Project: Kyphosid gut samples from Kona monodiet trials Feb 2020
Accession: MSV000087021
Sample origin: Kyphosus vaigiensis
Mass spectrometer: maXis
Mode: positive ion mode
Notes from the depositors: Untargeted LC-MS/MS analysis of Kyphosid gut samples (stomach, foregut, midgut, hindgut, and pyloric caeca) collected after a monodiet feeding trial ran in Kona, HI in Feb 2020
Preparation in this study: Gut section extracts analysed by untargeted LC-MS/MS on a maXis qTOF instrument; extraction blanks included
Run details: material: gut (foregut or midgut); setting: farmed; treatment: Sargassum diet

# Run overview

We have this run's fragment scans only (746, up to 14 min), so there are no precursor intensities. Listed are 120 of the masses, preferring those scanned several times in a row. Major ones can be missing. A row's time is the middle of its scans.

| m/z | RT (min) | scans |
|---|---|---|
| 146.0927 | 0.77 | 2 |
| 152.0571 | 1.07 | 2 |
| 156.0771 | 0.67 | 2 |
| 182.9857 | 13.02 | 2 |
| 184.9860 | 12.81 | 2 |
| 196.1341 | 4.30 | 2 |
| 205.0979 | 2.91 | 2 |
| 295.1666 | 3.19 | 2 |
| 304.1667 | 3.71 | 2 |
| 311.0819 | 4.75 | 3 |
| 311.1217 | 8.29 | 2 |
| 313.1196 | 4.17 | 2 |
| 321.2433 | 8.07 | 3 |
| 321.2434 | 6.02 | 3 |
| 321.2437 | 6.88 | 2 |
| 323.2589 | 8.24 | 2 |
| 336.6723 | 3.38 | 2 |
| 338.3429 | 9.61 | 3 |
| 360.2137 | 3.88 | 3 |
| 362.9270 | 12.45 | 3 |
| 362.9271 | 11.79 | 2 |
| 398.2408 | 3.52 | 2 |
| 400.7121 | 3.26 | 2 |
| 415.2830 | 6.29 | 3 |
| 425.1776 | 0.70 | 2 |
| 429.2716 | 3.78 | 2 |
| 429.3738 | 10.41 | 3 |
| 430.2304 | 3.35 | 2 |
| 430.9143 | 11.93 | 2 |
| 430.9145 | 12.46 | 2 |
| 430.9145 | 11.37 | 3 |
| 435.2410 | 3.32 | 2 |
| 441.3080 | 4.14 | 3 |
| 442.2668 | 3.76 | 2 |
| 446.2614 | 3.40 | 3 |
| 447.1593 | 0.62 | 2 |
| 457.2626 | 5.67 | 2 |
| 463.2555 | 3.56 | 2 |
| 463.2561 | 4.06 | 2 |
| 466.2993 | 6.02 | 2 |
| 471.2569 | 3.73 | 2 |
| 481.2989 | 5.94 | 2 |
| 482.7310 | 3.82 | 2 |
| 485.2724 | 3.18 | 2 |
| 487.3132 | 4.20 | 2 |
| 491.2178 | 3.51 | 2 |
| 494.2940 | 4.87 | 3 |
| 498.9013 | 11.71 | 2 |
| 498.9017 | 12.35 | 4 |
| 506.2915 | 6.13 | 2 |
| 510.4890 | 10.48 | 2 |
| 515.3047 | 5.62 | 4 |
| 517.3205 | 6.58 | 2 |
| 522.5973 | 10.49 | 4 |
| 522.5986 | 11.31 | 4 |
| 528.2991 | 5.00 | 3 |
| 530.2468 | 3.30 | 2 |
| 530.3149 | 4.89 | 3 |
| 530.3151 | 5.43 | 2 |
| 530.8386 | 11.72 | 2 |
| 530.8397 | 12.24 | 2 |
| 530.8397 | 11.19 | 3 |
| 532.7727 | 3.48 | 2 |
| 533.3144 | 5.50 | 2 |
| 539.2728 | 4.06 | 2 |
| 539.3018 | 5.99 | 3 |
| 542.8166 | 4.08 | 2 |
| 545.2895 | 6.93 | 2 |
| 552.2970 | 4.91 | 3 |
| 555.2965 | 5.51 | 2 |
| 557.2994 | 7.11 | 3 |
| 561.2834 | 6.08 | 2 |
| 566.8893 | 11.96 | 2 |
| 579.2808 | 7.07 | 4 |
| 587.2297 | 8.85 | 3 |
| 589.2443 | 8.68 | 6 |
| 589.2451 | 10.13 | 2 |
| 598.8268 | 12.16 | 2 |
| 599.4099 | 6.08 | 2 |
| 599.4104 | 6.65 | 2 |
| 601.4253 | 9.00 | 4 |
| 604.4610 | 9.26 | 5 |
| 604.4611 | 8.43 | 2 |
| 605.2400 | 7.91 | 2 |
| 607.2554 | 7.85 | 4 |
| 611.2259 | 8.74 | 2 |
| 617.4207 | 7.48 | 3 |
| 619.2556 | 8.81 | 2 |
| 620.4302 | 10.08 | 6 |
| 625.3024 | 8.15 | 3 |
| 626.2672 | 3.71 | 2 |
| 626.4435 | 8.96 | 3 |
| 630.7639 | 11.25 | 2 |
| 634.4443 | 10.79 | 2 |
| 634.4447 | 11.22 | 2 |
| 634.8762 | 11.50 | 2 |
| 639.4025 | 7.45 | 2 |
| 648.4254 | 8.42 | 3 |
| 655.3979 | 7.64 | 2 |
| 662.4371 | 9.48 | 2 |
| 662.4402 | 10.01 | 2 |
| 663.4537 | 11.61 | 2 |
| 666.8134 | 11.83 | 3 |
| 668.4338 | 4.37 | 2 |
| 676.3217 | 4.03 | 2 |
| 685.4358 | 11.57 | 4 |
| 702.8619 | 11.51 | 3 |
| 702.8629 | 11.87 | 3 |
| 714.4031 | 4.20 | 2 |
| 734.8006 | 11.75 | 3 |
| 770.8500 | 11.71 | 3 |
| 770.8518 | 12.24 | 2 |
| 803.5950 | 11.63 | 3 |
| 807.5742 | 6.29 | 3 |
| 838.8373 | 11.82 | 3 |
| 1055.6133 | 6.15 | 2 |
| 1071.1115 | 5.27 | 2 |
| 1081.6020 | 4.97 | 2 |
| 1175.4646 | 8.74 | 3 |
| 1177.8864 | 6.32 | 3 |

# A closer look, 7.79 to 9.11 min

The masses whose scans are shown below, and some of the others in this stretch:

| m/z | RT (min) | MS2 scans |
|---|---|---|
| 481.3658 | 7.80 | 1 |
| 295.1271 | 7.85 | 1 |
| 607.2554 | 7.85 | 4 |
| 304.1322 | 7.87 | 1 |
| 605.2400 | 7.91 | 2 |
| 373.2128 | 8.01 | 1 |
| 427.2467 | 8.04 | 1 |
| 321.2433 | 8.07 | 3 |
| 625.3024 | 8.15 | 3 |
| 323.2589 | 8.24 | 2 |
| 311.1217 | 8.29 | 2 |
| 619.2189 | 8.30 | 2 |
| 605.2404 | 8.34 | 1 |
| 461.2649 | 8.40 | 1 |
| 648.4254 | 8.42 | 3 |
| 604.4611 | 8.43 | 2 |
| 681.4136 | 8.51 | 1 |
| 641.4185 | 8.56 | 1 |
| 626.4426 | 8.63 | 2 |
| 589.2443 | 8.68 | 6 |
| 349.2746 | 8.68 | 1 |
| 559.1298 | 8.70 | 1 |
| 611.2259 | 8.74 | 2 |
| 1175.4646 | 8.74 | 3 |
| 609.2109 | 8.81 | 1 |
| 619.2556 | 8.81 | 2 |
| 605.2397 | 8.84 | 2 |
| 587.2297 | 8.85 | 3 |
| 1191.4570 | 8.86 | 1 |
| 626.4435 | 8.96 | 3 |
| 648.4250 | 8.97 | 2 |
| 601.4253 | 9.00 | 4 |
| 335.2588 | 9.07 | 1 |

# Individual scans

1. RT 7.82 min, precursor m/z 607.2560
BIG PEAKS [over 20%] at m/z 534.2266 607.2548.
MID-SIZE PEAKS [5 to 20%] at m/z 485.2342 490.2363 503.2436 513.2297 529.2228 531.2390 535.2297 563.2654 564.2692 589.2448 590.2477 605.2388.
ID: C35H35N4O6+; most likely C35H34N4O6 as [M+H]+. No structure assigned. A better scan would help confirm this. Confidence 0.91.
Peak assignments: 607.2548 C35H35N4O6+ (precursor); 589.2448 C35H33N4O5+ loss of H2O; 563.2654 C34H35N4O4+ loss of CO2; 534.2266 C34H32NO5+ loss of CH3N3O; 531.2390 C33H31N4O3+ loss of C2H4O3; 529.2228 C33H29N4O3+ loss of C2H6O3
Chance of each structure for C35H34N4O6 [M+H]+: C=Cc1c(C)c2cc3nc(cc4[nH]c(cc5nc(cc1[nH]2)C(C)=C5CCC(=O)O)c(C)c4C=CC(=O)O)C(CCC(=O)O)=C3C 26%; C=CC1=C(C)C2=NC1=CC1=NC(=CC3=NC(=C(CC(=O)OC)C4=NC(=C2)C(C)=C4CCC(=O)O)C(C(=O)O)=C3C)C(CC)=C1C (in silico) 4%; other 70%

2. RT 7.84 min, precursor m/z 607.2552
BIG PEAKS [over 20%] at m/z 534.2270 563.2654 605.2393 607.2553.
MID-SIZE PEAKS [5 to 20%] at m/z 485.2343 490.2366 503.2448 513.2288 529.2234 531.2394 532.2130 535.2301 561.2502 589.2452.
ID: C35H35N4O6+; most likely C35H34N4O6 as [M+H]+. No structure assigned. Confidence 0.98. Class: Tetrapyrroles and derivatives.
Peak assignments: 607.2553 C35H35N4O6+ (precursor); 589.2452 C35H33N4O5+ loss of H2O; 563.2654 C34H35N4O4+ loss of CO2; 561.2502 C34H33N4O4+ loss of CH2O2; 534.2270 C34H32NO5+ loss of CH3N3O; 532.2130 C34H30NO5+ loss of CH5N3O; 531.2394 C33H31N4O3+ loss of C2H4O3; 529.2234 C33H29N4O3+ loss of C2H6O3
Chance of each structure for C35H34N4O6 [M+H]+: C=Cc1c(C)c2cc3nc(cc4[nH]c(cc5nc(cc1[nH]2)C(C)=C5CCC(=O)O)c(C)c4C=CC(=O)O)C(CCC(=O)O)=C3C 29%; C=CC1=C(C)C2=NC1=CC1=NC(=CC3=NC(=C(CC(=O)OC)C4=NC(=C2)C(C)=C4CCC(=O)O)C(C(=O)O)=C3C)C(CC)=C1C (in silico) 5%; other 66%

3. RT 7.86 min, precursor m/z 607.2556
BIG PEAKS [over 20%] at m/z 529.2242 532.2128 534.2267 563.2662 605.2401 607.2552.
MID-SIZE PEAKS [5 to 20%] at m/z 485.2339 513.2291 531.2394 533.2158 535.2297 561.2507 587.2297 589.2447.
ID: C35H35N4O6+; most likely C35H34N4O6 as [M+H]+. No structure assigned. Confidence 0.98.
Peak assignments: 607.2552 C35H35N4O6+ (precursor); 589.2447 C35H33N4O5+ loss of H2O; 563.2662 C34H35N4O4+ loss of CO2; 561.2507 C34H33N4O4+ loss of CH2O2; 534.2267 C34H32NO5+ loss of CH3N3O; 532.2128 C34H30NO5+ loss of CH5N3O; 531.2394 C33H31N4O3+ loss of C2H4O3; 529.2242 C33H29N4O3+ loss of C2H6O3
Chance of each structure for C35H34N4O6 [M+H]+: C=Cc1c(C)c2cc3nc(cc4[nH]c(cc5nc(cc1[nH]2)C(C)=C5CCC(=O)O)c(C)c4C=CC(=O)O)C(CCC(=O)O)=C3C 29%; C=CC1=C(C)C2=NC1=CC1=NC(=CC3=NC(=C(CC(=O)OC)C4=NC(=C2)C(C)=C4CCC(=O)O)C(C(=O)O)=C3C)C(CC)=C1C (in silico) 5%; other 66%

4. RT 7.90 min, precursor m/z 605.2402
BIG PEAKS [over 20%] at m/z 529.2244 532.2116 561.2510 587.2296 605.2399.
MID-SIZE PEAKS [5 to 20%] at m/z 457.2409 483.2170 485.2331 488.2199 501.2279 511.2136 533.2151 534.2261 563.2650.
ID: C35H33N4O6+; most likely C35H32N4O6 as [M+H]+. No structure assigned. Confidence 0.75. Class: Tetrapyrroles and derivatives.
Peak assignments: 605.2399 C35H33N4O6+ (precursor); 587.2296 C35H31N4O5+ loss of H2O; 561.2510 C34H33N4O4+ loss of CO2; 534.2261 C34H32NO5+ loss of CHN3O; 532.2116 C34H30NO5+ loss of CH3N3O; 529.2244 C33H29N4O3+ loss of C2H4O3; 457.2409 C31H29N4+
Chance of each structure for C35H32N4O6 [M+H]+: C=Cc1c(C)c2cc3nc(c4c5[nH]c(cc6nc(cc1[nH]2)C(C)=C6CC)c(C)c5C(=O)C4(O)C(=O)OC)C(C=CC(=O)O)=C3C 16%; C=CC1=C(C)C2=CC3=NC(=CC4=NC(=CC5=NC(=CC1=N2)C(C)=C5CCC(=O)O)C(CCC(=O)O)=C4C)C(C)=C3C=CC(=O)O (in silico) 8%; other 76%

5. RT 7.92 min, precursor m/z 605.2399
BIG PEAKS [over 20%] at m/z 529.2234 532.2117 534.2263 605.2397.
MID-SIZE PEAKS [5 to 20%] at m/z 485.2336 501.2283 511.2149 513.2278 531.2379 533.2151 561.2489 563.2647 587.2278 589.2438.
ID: C35H33N4O6+; most likely C35H32N4O6 as [M+H]+. No structure assigned. Confidence 0.75.
Peak assignments: 605.2397 C35H33N4O6+ (precursor); 587.2278 C35H31N4O5+ loss of H2O; 561.2489 C34H33N4O4+ loss of CO2; 534.2263 C34H32NO5+ loss of CHN3O; 532.2117 C34H30NO5+ loss of CH3N3O; 531.2379 C33H31N4O3+ loss of C2H2O3; 529.2234 C33H29N4O3+ loss of C2H4O3; 511.2149 C33H27N4O2+ loss of C2H6O4
Chance of each structure for C35H32N4O6 [M+H]+: C=Cc1c(C)c2cc3nc(c4c5[nH]c(cc6nc(cc1[nH]2)C(C)=C6CC)c(C)c5C(=O)C4(O)C(=O)OC)C(C=CC(=O)O)=C3C 16%; C=CC1=C(C)C2=CC3=NC(=CC4=NC(=CC5=NC(=CC1=N2)C(C)=C5CCC(=O)O)C(CCC(=O)O)=C4C)C(C)=C3C=CC(=O)O (in silico) 8%; other 76%

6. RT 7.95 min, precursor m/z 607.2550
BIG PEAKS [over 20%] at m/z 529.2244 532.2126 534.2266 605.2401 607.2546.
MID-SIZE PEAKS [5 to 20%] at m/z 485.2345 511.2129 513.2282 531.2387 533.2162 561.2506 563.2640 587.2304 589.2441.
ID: C35H35N4O6+; most likely C35H34N4O6 as [M+H]+. No structure assigned. Confidence 0.98. Class: Tetrapyrroles and derivatives.
Peak assignments: 607.2546 C35H35N4O6+ (precursor); 589.2441 C35H33N4O5+ loss of H2O; 563.2640 C34H35N4O4+ loss of CO2; 561.2506 C34H33N4O4+ loss of CH2O2; 534.2266 C34H32NO5+ loss of CH3N3O; 532.2126 C34H30NO5+ loss of CH5N3O; 531.2387 C33H31N4O3+ loss of C2H4O3; 529.2244 C33H29N4O3+ loss of C2H6O3
Chance of each structure for C35H34N4O6 [M+H]+: C=Cc1c(C)c2cc3nc(cc4[nH]c(cc5nc(cc1[nH]2)C(C)=C5CCC(=O)O)c(C)c4C=CC(=O)O)C(CCC(=O)O)=C3C 29%; C=CC1=C(C)C2=NC1=CC1=NC(=CC3=NC(=C(CC(=O)OC)C4=NC(=C2)C(C)=C4CCC(=O)O)C(C(=O)O)=C3C)C(CC)=C1C (in silico) 5%; other 66%

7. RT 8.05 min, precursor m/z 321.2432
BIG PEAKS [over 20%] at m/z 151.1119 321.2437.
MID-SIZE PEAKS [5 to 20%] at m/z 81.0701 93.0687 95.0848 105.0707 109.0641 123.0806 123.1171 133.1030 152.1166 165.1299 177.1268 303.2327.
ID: The ion is C20H33O3+. A better scan would help confirm this. Confidence 0.97.
Peak assignments: 321.2437 C20H33O3+ (precursor); 303.2327 C20H31O2+ loss of H2O; 177.1268 C12H17O+; 151.1119 C10H15O+; 123.1171 C9H15+; 123.0806 C8H11O+; 109.0641 C7H9O+; 105.0707 C8H9+; 95.0848 C7H11+; 81.0701 C6H9+

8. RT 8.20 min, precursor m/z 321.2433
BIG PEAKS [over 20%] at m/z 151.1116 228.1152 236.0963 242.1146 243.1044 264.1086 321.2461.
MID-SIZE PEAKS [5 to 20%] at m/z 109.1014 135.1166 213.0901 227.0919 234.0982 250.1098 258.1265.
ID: Tentative composition C20H33O3+. Much of the strong signal is not assigned to this ion.

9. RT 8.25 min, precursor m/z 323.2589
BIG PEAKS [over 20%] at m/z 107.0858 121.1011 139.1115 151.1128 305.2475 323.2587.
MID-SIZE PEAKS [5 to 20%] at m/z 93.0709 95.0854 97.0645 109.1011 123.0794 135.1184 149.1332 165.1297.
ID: C20H35O3+; most likely C20H34O3 as [M+H]+. No structure assigned. Confidence 0.98.
Peak assignments: 323.2587 C20H35O3+ (precursor); 305.2475 C20H33O2+ loss of H2O; 149.1332 C11H17+; 139.1115 C9H15O+; 121.1011 C9H13+; 109.1011 C8H13+; 107.0858 C8H11+; 97.0645 C6H9O+; 95.0854 C7H11+; 93.0709 C7H9+
Chance of each structure for C20H34O3 [M+H]+: CCCc1oc(CCCCCCCCCCC(=O)O)c(C)c1C 47%; CC1=C(CCC(C)CCCC(C)CC(=O)O)C(C)(C)CCC1=O 4%; other 49%

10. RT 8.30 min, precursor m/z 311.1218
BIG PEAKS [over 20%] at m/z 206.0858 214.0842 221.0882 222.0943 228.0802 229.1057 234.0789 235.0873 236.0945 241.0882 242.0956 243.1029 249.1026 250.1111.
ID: Candidate ion formulas, none certain: C18H19N2OS+, score 0.62. The first would be C18H18N2OS as [M+H]+. Assuming C18H19N2OS+: fragments: 249.1026 C16H13N2O+, 242.0956 C18H12N+, 235.0873 C15H11N2O+, 229.1057 C15H17S+, 228.0802 C17H10N+, 222.0943 C12H16NOS+. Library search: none.

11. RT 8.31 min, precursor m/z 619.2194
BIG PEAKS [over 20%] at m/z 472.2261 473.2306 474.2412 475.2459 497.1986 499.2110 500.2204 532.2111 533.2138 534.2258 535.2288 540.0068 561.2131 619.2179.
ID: Candidate ion formulas, none certain: C34H35O11+, score 0.46. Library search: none.

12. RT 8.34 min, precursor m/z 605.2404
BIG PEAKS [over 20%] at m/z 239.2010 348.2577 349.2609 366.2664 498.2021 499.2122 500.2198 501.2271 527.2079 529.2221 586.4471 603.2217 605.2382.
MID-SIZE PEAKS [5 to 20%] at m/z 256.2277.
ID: C35H33N4O6+; most likely C35H32N4O6 as [M+H]+. No structure assigned.

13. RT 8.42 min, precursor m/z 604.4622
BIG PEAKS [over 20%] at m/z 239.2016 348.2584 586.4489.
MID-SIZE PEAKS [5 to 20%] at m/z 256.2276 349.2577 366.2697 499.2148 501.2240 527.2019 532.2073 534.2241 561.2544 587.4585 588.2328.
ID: [M+H]+ of C33H65NO6S; a weak lead is CCCCCC=CCCCCCCC(O)C(=O)NC(CS(=O)(=O)O)C(O)CCCCCCCCCCCCCCC or something close to it. Confidence 0.52.
Peak assignments: 586.4489 C33H64NO5S+ loss of H2O; 349.2577 C18H37O6+; 348.2584 C18H38NO3S+; 256.2276 C15H30NO2+; 239.2016 C15H27O2+
Chance of each structure for C33H65NO6S [M+H]+: CCCCCC=CCCCCCCC(O)C(=O)NC(CS(=O)(=O)O)C(O)CCCCCCCCCCCCCCC 10%; CC(C)CCCCCCCCCCCCC(O)C(CS(=O)(=O)O)NC(=O)C(=O)CCCCCCCCCCC(C)C 3%; other 87%

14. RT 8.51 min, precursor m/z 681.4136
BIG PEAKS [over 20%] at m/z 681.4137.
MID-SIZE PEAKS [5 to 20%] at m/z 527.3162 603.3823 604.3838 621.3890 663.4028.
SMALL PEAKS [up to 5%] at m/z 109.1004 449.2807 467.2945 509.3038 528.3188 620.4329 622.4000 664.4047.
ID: Likely Fucoxanthin, CC(=O)OC1CC(C)(C)C(=C=CC(C)=CC=CC(C)=CC=CC=C(C)C=CC=C(C)C(=O)CC23OC2(C)CC(O)CC3(C)C)C(C)(O)C1 (C42H58O6, [M+Na]+). Confidence 0.79.
Peak assignments: 681.4137 C42H58NaO6+ (precursor); 663.4028 C42H56NaO5+ loss of H2O; 621.3890 C40H54NaO4+ loss of C2H4O2; 449.2807 C31H38NaO+; 109.1004 C8H13+
Chance of each structure for C42H58O6 [M+Na]+: Fucoxanthin, CC(=O)OC1CC(C)(C)C(=C=CC(C)=CC=CC(C)=CC=CC=C(C)C=CC=C(C)C(=O)CC23OC2(C)CC(O)CC3(C)C)C(C)(O)C1 79%; CC(=O)OC1CC(C)(C)C2(C=CC(C)=CC=CC(C)=CC=CC=C(C)C=CC=C(C)C(=O)CC34OC3(C)CC(O)CC4(C)C)OC2(C)C1 3%; other 18%

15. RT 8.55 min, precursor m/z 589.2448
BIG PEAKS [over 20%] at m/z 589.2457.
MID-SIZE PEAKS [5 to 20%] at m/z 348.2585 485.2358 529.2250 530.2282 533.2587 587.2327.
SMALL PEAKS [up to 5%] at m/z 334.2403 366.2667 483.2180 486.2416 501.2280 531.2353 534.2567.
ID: C35H33N4O5+; most likely C35H32N4O5 as [M+H]+. No structure assigned. A better scan would help confirm this. Confidence 0.84.
Peak assignments: 589.2457 C35H33N4O5+ (precursor); 530.2282 C33H30N4O3+•; 529.2250 C33H29N4O3+ loss of C2H4O2; 501.2280 C32H29N4O2+ loss of C3H4O3; 485.2358 C32H29N4O+
Chance of each structure for C35H32N4O5 [M+H]+: C=Cc1c(C)c2cc3nc(c4c5[nH]c(cc6nc(cc1[nH]2)C(C)=C6CC)c(C)c5C(=O)C4C(=O)OC)C(C=CC(=O)O)=C3C 31%; other 69%

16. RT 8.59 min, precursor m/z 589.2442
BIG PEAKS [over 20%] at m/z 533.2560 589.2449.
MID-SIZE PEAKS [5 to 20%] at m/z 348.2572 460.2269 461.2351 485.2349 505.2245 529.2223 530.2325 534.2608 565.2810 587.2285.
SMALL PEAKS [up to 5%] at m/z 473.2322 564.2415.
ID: C35H33N4O5+; most likely C35H32N4O5 as [M+H]+. No structure assigned. A better scan would help confirm this. Confidence 0.84.
Peak assignments: 589.2449 C35H33N4O5+ (precursor); 533.2560 C33H33N4O3+ loss of C2O2; 529.2223 C33H29N4O3+ loss of C2H4O2; 505.2245 C31H29N4O3+ loss of C4H4O2; 460.2269 C32H30NO2+
Chance of each structure for C35H32N4O5 [M+H]+: C=Cc1c(C)c2cc3nc(c4c5[nH]c(cc6nc(cc1[nH]2)C(C)=C6CC)c(C)c5C(=O)C4C(=O)OC)C(C=CC(=O)O)=C3C 31%; other 69%

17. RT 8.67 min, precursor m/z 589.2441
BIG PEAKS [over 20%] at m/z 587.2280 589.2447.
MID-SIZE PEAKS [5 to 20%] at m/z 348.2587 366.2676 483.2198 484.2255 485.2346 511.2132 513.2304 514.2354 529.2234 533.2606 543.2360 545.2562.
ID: Tentative composition C35H33N4O5+.

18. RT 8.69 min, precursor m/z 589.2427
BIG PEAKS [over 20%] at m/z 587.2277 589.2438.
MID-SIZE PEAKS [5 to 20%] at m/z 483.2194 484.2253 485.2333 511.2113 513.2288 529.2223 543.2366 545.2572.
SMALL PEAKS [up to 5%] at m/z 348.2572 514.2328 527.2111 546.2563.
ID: Tentative composition C35H33N4O5+. Confidence 0.58.
Peak assignments: 589.2438 C35H33N4O5+ (precursor); 545.2572 C34H33N4O3+ loss of CO2; 543.2366 C34H31N4O3+ loss of CH2O2; 529.2223 C33H29N4O3+ loss of C2H4O2; 527.2111 C33H27N4O3+ loss of C2H6O2; 513.2288 C33H29N4O2+ loss of C2H4O3; 511.2113 C33H27N4O2+ loss of C2H6O3
Chance of each structure for C35H32N4O5 [M+H]+: C=Cc1c(C)c2cc3nc(c4c5[nH]c(cc6nc(cc1[nH]2)C(C)=C6CC)c(C)c5C(=O)C4C(=O)OC)C(C=CC(=O)O)=C3C 47%; other 53%

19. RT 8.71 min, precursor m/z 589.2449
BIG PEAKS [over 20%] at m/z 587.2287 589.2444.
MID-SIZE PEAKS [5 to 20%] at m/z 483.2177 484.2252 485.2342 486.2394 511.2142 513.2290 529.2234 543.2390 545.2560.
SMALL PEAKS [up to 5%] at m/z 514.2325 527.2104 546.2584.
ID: Tentative composition C35H33N4O5+. Confidence 0.58.
Peak assignments: 589.2444 C35H33N4O5+ (precursor); 545.2560 C34H33N4O3+ loss of CO2; 543.2390 C34H31N4O3+ loss of CH2O2; 529.2234 C33H29N4O3+ loss of C2H4O2; 527.2104 C33H27N4O3+ loss of C2H6O2; 513.2290 C33H29N4O2+ loss of C2H4O3; 511.2142 C33H27N4O2+ loss of C2H6O3
Chance of each structure for C35H32N4O5 [M+H]+: C=Cc1c(C)c2cc3nc(c4c5[nH]c(cc6nc(cc1[nH]2)C(C)=C6CC)c(C)c5C(=O)C4C(=O)OC)C(C=CC(=O)O)=C3C 47%; other 53%

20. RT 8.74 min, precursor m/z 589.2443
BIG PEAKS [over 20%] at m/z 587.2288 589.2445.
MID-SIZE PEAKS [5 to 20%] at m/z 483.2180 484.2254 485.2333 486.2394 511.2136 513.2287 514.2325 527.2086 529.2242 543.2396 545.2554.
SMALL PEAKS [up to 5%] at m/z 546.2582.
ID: Tentative composition C35H33N4O5+. Confidence 0.58.
Peak assignments: 589.2445 C35H33N4O5+ (precursor); 545.2554 C34H33N4O3+ loss of CO2; 543.2396 C34H31N4O3+ loss of CH2O2; 529.2242 C33H29N4O3+ loss of C2H4O2; 527.2086 C33H27N4O3+ loss of C2H6O2; 513.2287 C33H29N4O2+ loss of C2H4O3; 511.2136 C33H27N4O2+ loss of C2H6O3
Chance of each structure for C35H32N4O5 [M+H]+: C=Cc1c(C)c2cc3nc(c4c5[nH]c(cc6nc(cc1[nH]2)C(C)=C6CC)c(C)c5C(=O)C4C(=O)OC)C(C=CC(=O)O)=C3C 47%; other 53%

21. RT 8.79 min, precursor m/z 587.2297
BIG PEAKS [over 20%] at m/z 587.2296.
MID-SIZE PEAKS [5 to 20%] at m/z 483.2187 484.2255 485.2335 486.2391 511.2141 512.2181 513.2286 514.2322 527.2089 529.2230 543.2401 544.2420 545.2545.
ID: Mass differences fit CO2 to 543.2401, C2H4O2 to 527.2089, C2H2O3 to 513.2286. Candidate ion formulas, none certain: C34H35O9+, score 0.62; C22H39N2O16+, score 0.30. Assuming C34H35O9+: assigned ions: 543.2401 C33H35O7+, 529.2230 C32H33O7+, 527.2089 C32H31O7+, 513.2286 C32H33O6+, 511.2141 C32H31O6+, 485.2335 C31H33O5+, 483.2187 C31H31O5+. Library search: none.

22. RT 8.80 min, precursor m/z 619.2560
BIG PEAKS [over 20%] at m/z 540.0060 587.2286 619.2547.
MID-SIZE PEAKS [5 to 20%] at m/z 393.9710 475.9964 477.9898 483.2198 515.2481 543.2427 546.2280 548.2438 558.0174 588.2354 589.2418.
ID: Mass differences fit CH2O to 589.2418, CH4O to 587.2286. No confident formula. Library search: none.

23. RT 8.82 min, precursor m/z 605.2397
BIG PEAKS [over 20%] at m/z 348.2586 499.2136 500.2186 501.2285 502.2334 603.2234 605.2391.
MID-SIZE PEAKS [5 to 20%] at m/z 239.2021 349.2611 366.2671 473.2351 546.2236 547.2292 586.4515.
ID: Tentative composition C35H33N4O6+. Confidence 0.54. Class: Tetrapyrroles and derivatives.
Peak assignments: 605.2391 C35H33N4O6+ (precursor); 546.2236 C33H30N4O4+•
Chance of each structure for C35H32N4O6 [M+H]+: C=Cc1c(C)c2cc3nc(c4c5[nH]c(cc6nc(cc1[nH]2)C(C)=C6CC)c(C)c5C(=O)C4(O)C(=O)OC)C(C=CC(=O)O)=C3C 42%; other 58%

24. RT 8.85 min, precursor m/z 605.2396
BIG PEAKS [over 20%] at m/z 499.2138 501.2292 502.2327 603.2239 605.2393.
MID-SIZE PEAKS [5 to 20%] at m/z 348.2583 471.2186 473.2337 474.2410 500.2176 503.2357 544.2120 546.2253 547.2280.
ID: Tentative composition C35H33N4O6+. Confidence 0.54.
Peak assignments: 605.2393 C35H33N4O6+ (precursor); 474.2410 C33H32NO2+
Chance of each structure for C35H32N4O6 [M+H]+: C=Cc1c(C)c2cc3nc(c4c5[nH]c(cc6nc(cc1[nH]2)C(C)=C6CC)c(C)c5C(=O)C4(O)C(=O)OC)C(C=CC(=O)O)=C3C 42%; other 58%

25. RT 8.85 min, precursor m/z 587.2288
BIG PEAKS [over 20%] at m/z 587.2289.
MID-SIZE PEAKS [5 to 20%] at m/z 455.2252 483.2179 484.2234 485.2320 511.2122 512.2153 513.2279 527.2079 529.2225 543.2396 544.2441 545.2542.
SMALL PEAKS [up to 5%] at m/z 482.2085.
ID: Mass differences fit CO2 to 543.2396, C2H4O2 to 527.2079, C2H2O3 to 513.2279. No confident formula. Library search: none.

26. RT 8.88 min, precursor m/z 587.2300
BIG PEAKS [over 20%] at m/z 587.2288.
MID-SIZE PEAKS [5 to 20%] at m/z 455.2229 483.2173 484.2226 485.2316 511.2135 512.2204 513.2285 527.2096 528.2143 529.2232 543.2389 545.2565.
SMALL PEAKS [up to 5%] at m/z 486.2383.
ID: Mass differences fit CO2 to 543.2389, C2H4O2 to 527.2096, C2H2O3 to 513.2285. Candidate ion formulas, none certain: C34H35O9+, score 0.27. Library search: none.

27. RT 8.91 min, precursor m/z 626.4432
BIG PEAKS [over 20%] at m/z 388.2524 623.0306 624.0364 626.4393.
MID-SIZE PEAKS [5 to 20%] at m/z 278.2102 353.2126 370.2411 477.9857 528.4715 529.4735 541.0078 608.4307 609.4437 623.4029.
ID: The ion is C33H65NNaO6S+. Another ion of the same compound would help confirm this. Much of the strong signal is not assigned to this ion.

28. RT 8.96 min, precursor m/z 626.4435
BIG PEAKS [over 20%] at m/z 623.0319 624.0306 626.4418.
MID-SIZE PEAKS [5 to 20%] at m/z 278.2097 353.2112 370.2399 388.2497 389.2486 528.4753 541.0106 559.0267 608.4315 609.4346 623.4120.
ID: Tentative composition C33H65NNaO6S+. Another ion of the same compound would help confirm this. Much of the strong signal is not assigned to this ion.

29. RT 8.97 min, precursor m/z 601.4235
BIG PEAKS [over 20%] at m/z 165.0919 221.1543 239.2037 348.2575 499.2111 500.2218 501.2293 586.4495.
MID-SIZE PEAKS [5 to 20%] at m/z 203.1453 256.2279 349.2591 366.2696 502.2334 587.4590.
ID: Tentative composition C40H57O4+. A better scan would help confirm this. Much of the strong signal is not assigned to this ion.

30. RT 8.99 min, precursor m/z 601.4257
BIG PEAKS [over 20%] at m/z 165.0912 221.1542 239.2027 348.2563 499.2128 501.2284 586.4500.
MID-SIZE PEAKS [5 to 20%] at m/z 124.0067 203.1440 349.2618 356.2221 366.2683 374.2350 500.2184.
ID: Tentative composition C40H57O4+. A better scan would help confirm this. Much of the strong signal is not assigned to this ion.

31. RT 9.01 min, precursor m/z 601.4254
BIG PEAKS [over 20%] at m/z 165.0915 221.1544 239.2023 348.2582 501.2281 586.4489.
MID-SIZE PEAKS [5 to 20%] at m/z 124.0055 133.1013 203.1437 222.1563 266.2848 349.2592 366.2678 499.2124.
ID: Low-mass fragments fit 133.1013 C10H13+. Candidate ion formulas, none certain: C35H57N2O6+, score 0.31. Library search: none.

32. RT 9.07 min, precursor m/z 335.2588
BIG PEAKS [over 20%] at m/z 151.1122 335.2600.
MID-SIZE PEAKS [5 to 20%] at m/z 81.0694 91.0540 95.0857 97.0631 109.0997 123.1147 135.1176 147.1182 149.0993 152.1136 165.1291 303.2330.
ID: C21H35O3+; most likely C21H34O3 as [M+H]+. No structure assigned. Confidence 0.79.
Peak assignments: 335.2600 C21H35O3+ (precursor); 303.2330 C20H31O2+ loss of CH4O; 151.1122 C10H15O+; 135.1176 C10H15+; 95.0857 C7H11+; 91.0540 C7H7+; 81.0694 C6H9+
Chance of each structure for C21H34O3 [M+H]+: CCCc1oc(C=CCCCCCCCCC(=O)OC)c(C)c1C (in silico) 16%; COC(=O)CC(C)CCC1(C)C2=C(CCC1C)C(C)(C)C(=O)CC2 3%; other 81%

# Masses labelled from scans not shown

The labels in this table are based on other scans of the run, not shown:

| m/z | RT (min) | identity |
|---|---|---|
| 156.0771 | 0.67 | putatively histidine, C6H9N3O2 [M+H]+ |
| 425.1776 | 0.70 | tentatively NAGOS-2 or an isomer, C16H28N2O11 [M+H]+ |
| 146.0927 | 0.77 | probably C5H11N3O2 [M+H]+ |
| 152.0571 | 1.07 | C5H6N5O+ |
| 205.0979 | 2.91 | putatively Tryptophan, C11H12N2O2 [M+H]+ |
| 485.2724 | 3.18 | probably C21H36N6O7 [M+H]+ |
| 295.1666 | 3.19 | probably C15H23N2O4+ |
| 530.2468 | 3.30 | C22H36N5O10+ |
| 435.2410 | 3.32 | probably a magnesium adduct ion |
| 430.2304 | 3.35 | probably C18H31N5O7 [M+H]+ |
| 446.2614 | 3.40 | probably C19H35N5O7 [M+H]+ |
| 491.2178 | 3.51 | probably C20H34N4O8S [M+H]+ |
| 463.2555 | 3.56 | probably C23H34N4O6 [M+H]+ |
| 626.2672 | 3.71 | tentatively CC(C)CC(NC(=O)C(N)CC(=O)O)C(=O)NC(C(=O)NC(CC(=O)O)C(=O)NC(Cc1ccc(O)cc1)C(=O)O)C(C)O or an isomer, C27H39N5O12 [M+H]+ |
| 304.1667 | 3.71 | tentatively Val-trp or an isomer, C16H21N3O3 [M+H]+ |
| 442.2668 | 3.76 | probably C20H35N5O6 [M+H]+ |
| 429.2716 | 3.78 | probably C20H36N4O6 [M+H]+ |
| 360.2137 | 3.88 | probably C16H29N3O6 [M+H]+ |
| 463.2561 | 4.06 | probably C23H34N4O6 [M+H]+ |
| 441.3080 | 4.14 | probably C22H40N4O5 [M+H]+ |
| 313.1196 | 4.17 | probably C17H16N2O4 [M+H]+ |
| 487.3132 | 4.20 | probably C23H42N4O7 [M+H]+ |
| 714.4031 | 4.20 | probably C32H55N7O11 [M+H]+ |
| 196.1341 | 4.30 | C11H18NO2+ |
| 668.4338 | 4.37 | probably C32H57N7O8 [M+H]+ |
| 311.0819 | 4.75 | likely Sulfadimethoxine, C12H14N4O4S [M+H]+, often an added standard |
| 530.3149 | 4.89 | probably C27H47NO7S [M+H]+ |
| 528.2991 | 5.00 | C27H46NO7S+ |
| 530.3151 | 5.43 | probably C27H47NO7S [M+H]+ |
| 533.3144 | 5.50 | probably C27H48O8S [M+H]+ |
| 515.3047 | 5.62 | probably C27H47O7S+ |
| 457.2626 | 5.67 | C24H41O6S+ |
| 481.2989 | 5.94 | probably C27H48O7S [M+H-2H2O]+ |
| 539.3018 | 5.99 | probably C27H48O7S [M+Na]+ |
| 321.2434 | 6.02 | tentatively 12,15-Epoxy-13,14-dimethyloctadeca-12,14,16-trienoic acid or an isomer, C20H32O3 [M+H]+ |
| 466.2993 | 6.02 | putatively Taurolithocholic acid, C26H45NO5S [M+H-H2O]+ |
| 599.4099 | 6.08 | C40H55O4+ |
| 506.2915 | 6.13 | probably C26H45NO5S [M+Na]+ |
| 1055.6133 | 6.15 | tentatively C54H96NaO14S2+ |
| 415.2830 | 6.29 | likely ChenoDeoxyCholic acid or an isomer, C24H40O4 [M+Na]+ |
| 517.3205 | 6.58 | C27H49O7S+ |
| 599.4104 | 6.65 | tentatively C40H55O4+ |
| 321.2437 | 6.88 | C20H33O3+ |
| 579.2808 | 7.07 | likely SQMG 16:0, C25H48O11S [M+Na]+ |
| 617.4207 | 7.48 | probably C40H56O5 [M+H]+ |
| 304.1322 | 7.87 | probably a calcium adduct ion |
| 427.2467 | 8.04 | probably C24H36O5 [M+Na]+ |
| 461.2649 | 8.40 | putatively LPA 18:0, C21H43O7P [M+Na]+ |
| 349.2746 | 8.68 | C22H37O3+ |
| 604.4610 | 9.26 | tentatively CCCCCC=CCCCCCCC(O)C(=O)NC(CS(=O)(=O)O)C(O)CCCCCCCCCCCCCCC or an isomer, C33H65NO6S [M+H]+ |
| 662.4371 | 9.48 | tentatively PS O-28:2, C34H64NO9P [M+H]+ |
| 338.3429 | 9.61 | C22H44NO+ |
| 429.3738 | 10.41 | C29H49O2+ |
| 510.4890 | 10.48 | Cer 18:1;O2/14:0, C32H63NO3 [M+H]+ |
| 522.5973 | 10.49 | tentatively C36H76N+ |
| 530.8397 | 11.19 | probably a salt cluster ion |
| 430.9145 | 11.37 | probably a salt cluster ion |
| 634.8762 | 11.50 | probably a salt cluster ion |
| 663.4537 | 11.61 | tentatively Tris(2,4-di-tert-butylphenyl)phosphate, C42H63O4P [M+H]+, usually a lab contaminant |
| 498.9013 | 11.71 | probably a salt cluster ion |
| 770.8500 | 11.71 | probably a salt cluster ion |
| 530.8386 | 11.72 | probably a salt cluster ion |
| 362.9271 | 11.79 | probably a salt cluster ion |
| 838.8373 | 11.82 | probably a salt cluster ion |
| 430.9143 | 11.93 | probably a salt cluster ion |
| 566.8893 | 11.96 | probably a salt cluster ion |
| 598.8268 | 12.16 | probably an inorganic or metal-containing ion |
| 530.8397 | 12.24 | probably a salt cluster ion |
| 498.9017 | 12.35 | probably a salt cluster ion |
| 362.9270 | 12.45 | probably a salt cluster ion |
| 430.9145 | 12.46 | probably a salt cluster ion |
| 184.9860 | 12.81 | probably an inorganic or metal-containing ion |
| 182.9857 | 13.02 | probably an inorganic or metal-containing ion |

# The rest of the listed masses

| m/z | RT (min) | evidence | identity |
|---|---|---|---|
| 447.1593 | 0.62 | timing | probably [M+Na]+ of the molecule that gives 425.1776 (tentatively NAGOS-2 or an isomer) |
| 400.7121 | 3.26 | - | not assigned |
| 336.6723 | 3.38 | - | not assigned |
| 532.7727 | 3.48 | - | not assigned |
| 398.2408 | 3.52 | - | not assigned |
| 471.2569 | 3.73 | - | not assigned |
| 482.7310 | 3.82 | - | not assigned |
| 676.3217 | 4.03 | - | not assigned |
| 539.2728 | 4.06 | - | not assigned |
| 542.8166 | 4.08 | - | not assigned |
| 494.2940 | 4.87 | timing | probably [M+H-2H2O]+ of the molecule that gives 530.3149 (C27H47NO7S) |
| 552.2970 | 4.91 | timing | probably [M+Na]+ of the molecule that gives 530.3149 (C27H47NO7S) |
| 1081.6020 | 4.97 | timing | probably [2M+Na]+ of the molecule that gives 530.3149 (C27H47NO7S) |
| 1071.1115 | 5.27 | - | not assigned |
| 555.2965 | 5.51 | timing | probably [M+Na]+ of the molecule that gives 533.3144 (C27H48O8S) |
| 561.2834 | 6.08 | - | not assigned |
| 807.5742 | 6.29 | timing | probably [2M+Na]+ of the molecule that gives 415.2830 (likely ChenoDeoxyCholic acid or an isomer) |
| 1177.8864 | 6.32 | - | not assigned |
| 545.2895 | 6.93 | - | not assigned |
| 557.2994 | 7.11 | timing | probably [M+H]+ of the molecule that gives 579.2808 (likely SQMG 16:0) |
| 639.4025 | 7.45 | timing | probably [M+Na]+ of the molecule that gives 617.4207 (C40H56O5) |
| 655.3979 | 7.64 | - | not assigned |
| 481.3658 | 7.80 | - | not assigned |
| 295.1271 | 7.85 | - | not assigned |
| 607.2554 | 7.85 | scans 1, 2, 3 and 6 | probably C35H34N4O6 [M+H]+ |
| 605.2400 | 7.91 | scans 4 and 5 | probably C35H32N4O6 [M+H]+ |
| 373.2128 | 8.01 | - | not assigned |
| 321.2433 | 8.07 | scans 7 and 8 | probably C20H33O3+ |
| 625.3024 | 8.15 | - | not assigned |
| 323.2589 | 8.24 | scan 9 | probably C20H34O3 [M+H]+ |
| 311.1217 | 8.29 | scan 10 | not assigned |
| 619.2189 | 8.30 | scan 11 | not assigned |
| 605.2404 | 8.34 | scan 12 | probably C35H32N4O6 [M+H]+ |
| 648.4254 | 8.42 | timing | probably [M+2Na-H]+ of the molecule that gives 604.4611 (C33H65NO6S) |
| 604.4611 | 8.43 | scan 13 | tentatively CCCCCC=CCCCCCCC(O)C(=O)NC(CS(=O)(=O)O)C(O)CCCCCCCCCCCCCCC or an isomer, C33H65NO6S [M+H]+ |
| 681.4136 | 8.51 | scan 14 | likely Fucoxanthin, C42H58O6 [M+Na]+ |
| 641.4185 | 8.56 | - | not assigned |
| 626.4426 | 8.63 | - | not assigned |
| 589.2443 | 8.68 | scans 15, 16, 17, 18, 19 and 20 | probably C35H32N4O5 [M+H]+ |
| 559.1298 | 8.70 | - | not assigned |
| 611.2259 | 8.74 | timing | probably [M+Na]+ of the molecule that gives 589.2443 (C35H32N4O5) |
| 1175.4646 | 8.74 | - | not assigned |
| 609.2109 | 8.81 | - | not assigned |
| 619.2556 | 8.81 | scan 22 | not assigned |
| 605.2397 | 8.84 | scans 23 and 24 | tentatively C35H33N4O6+ |
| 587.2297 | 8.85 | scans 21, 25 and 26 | not assigned |
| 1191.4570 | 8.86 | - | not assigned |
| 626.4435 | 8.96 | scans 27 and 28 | probably C33H65NNaO6S+ (the spectrum may be mixed) |
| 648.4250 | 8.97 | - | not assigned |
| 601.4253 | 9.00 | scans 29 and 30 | tentatively C40H57O4+ (the spectrum may be mixed) |
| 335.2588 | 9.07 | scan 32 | probably C21H34O3 [M+H]+ |
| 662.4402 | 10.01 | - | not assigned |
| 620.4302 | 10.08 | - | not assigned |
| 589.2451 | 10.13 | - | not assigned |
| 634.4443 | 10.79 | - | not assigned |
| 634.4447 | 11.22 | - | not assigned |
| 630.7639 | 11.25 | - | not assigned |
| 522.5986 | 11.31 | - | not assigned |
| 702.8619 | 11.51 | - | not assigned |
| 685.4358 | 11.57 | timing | probably [M+Na]+ of the molecule that gives 663.4537 (tentatively Tris(2,4-di-tert-butylphenyl)phosphate), usually a lab contaminant |
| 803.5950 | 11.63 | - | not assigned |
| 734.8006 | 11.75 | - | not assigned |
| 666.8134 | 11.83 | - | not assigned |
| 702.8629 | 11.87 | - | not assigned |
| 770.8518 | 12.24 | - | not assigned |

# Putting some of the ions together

- At 0.70 min, 2 masses probably come from one molecule, tentatively NAGOS-2 or an isomer (C16H28N2O11): 425.1776 [M+H]+ and 447.1593 [M+Na]+.
- At 4.89 min, 4 masses probably come from one molecule, C27H47NO7S: 530.3149 [M+H]+, 552.2970 [M+Na]+, 494.2940 [M+H-2H2O]+ and 1081.6020 [2M+Na]+.
- At 5.50 min, 2 masses probably come from one molecule, C27H48O8S: 533.3144 [M+H]+ and 555.2965 [M+Na]+.
- At 6.29 min, 2 masses probably come from one molecule, likely ChenoDeoxyCholic acid or an isomer (C24H40O4): 415.2830 [M+Na]+ and 807.5742 [2M+Na]+.
- At 7.07 min, 2 masses probably come from one molecule, likely SQMG 16:0 (C25H48O11S): 579.2808 [M+Na]+ and 557.2994 [M+H]+.
- At 7.48 min, 2 masses probably come from one molecule, C40H56O5: 617.4207 [M+H]+ and 639.4025 [M+Na]+.
- At 8.43 min, 2 masses probably come from one molecule, tentatively CCCCCC=CCCCCCCC(O)C(=O)NC(CS(=O)(=O)O)C(O)CCCCCCCCCCCCCCC or an isomer (C33H65NO6S): 604.4611 [M+H]+ and 648.4254 [M+2Na-H]+.
- At 8.68 min, 2 masses probably come from one molecule, C35H32N4O5: 589.2443 [M+H]+ and 611.2259 [M+Na]+.
- At 11.61 min, 2 masses probably come from one molecule, tentatively Tris(2,4-di-tert-butylphenyl)phosphate (C42H63O4P), usually a lab contaminant: 663.4537 [M+H]+ and 685.4358 [M+Na]+.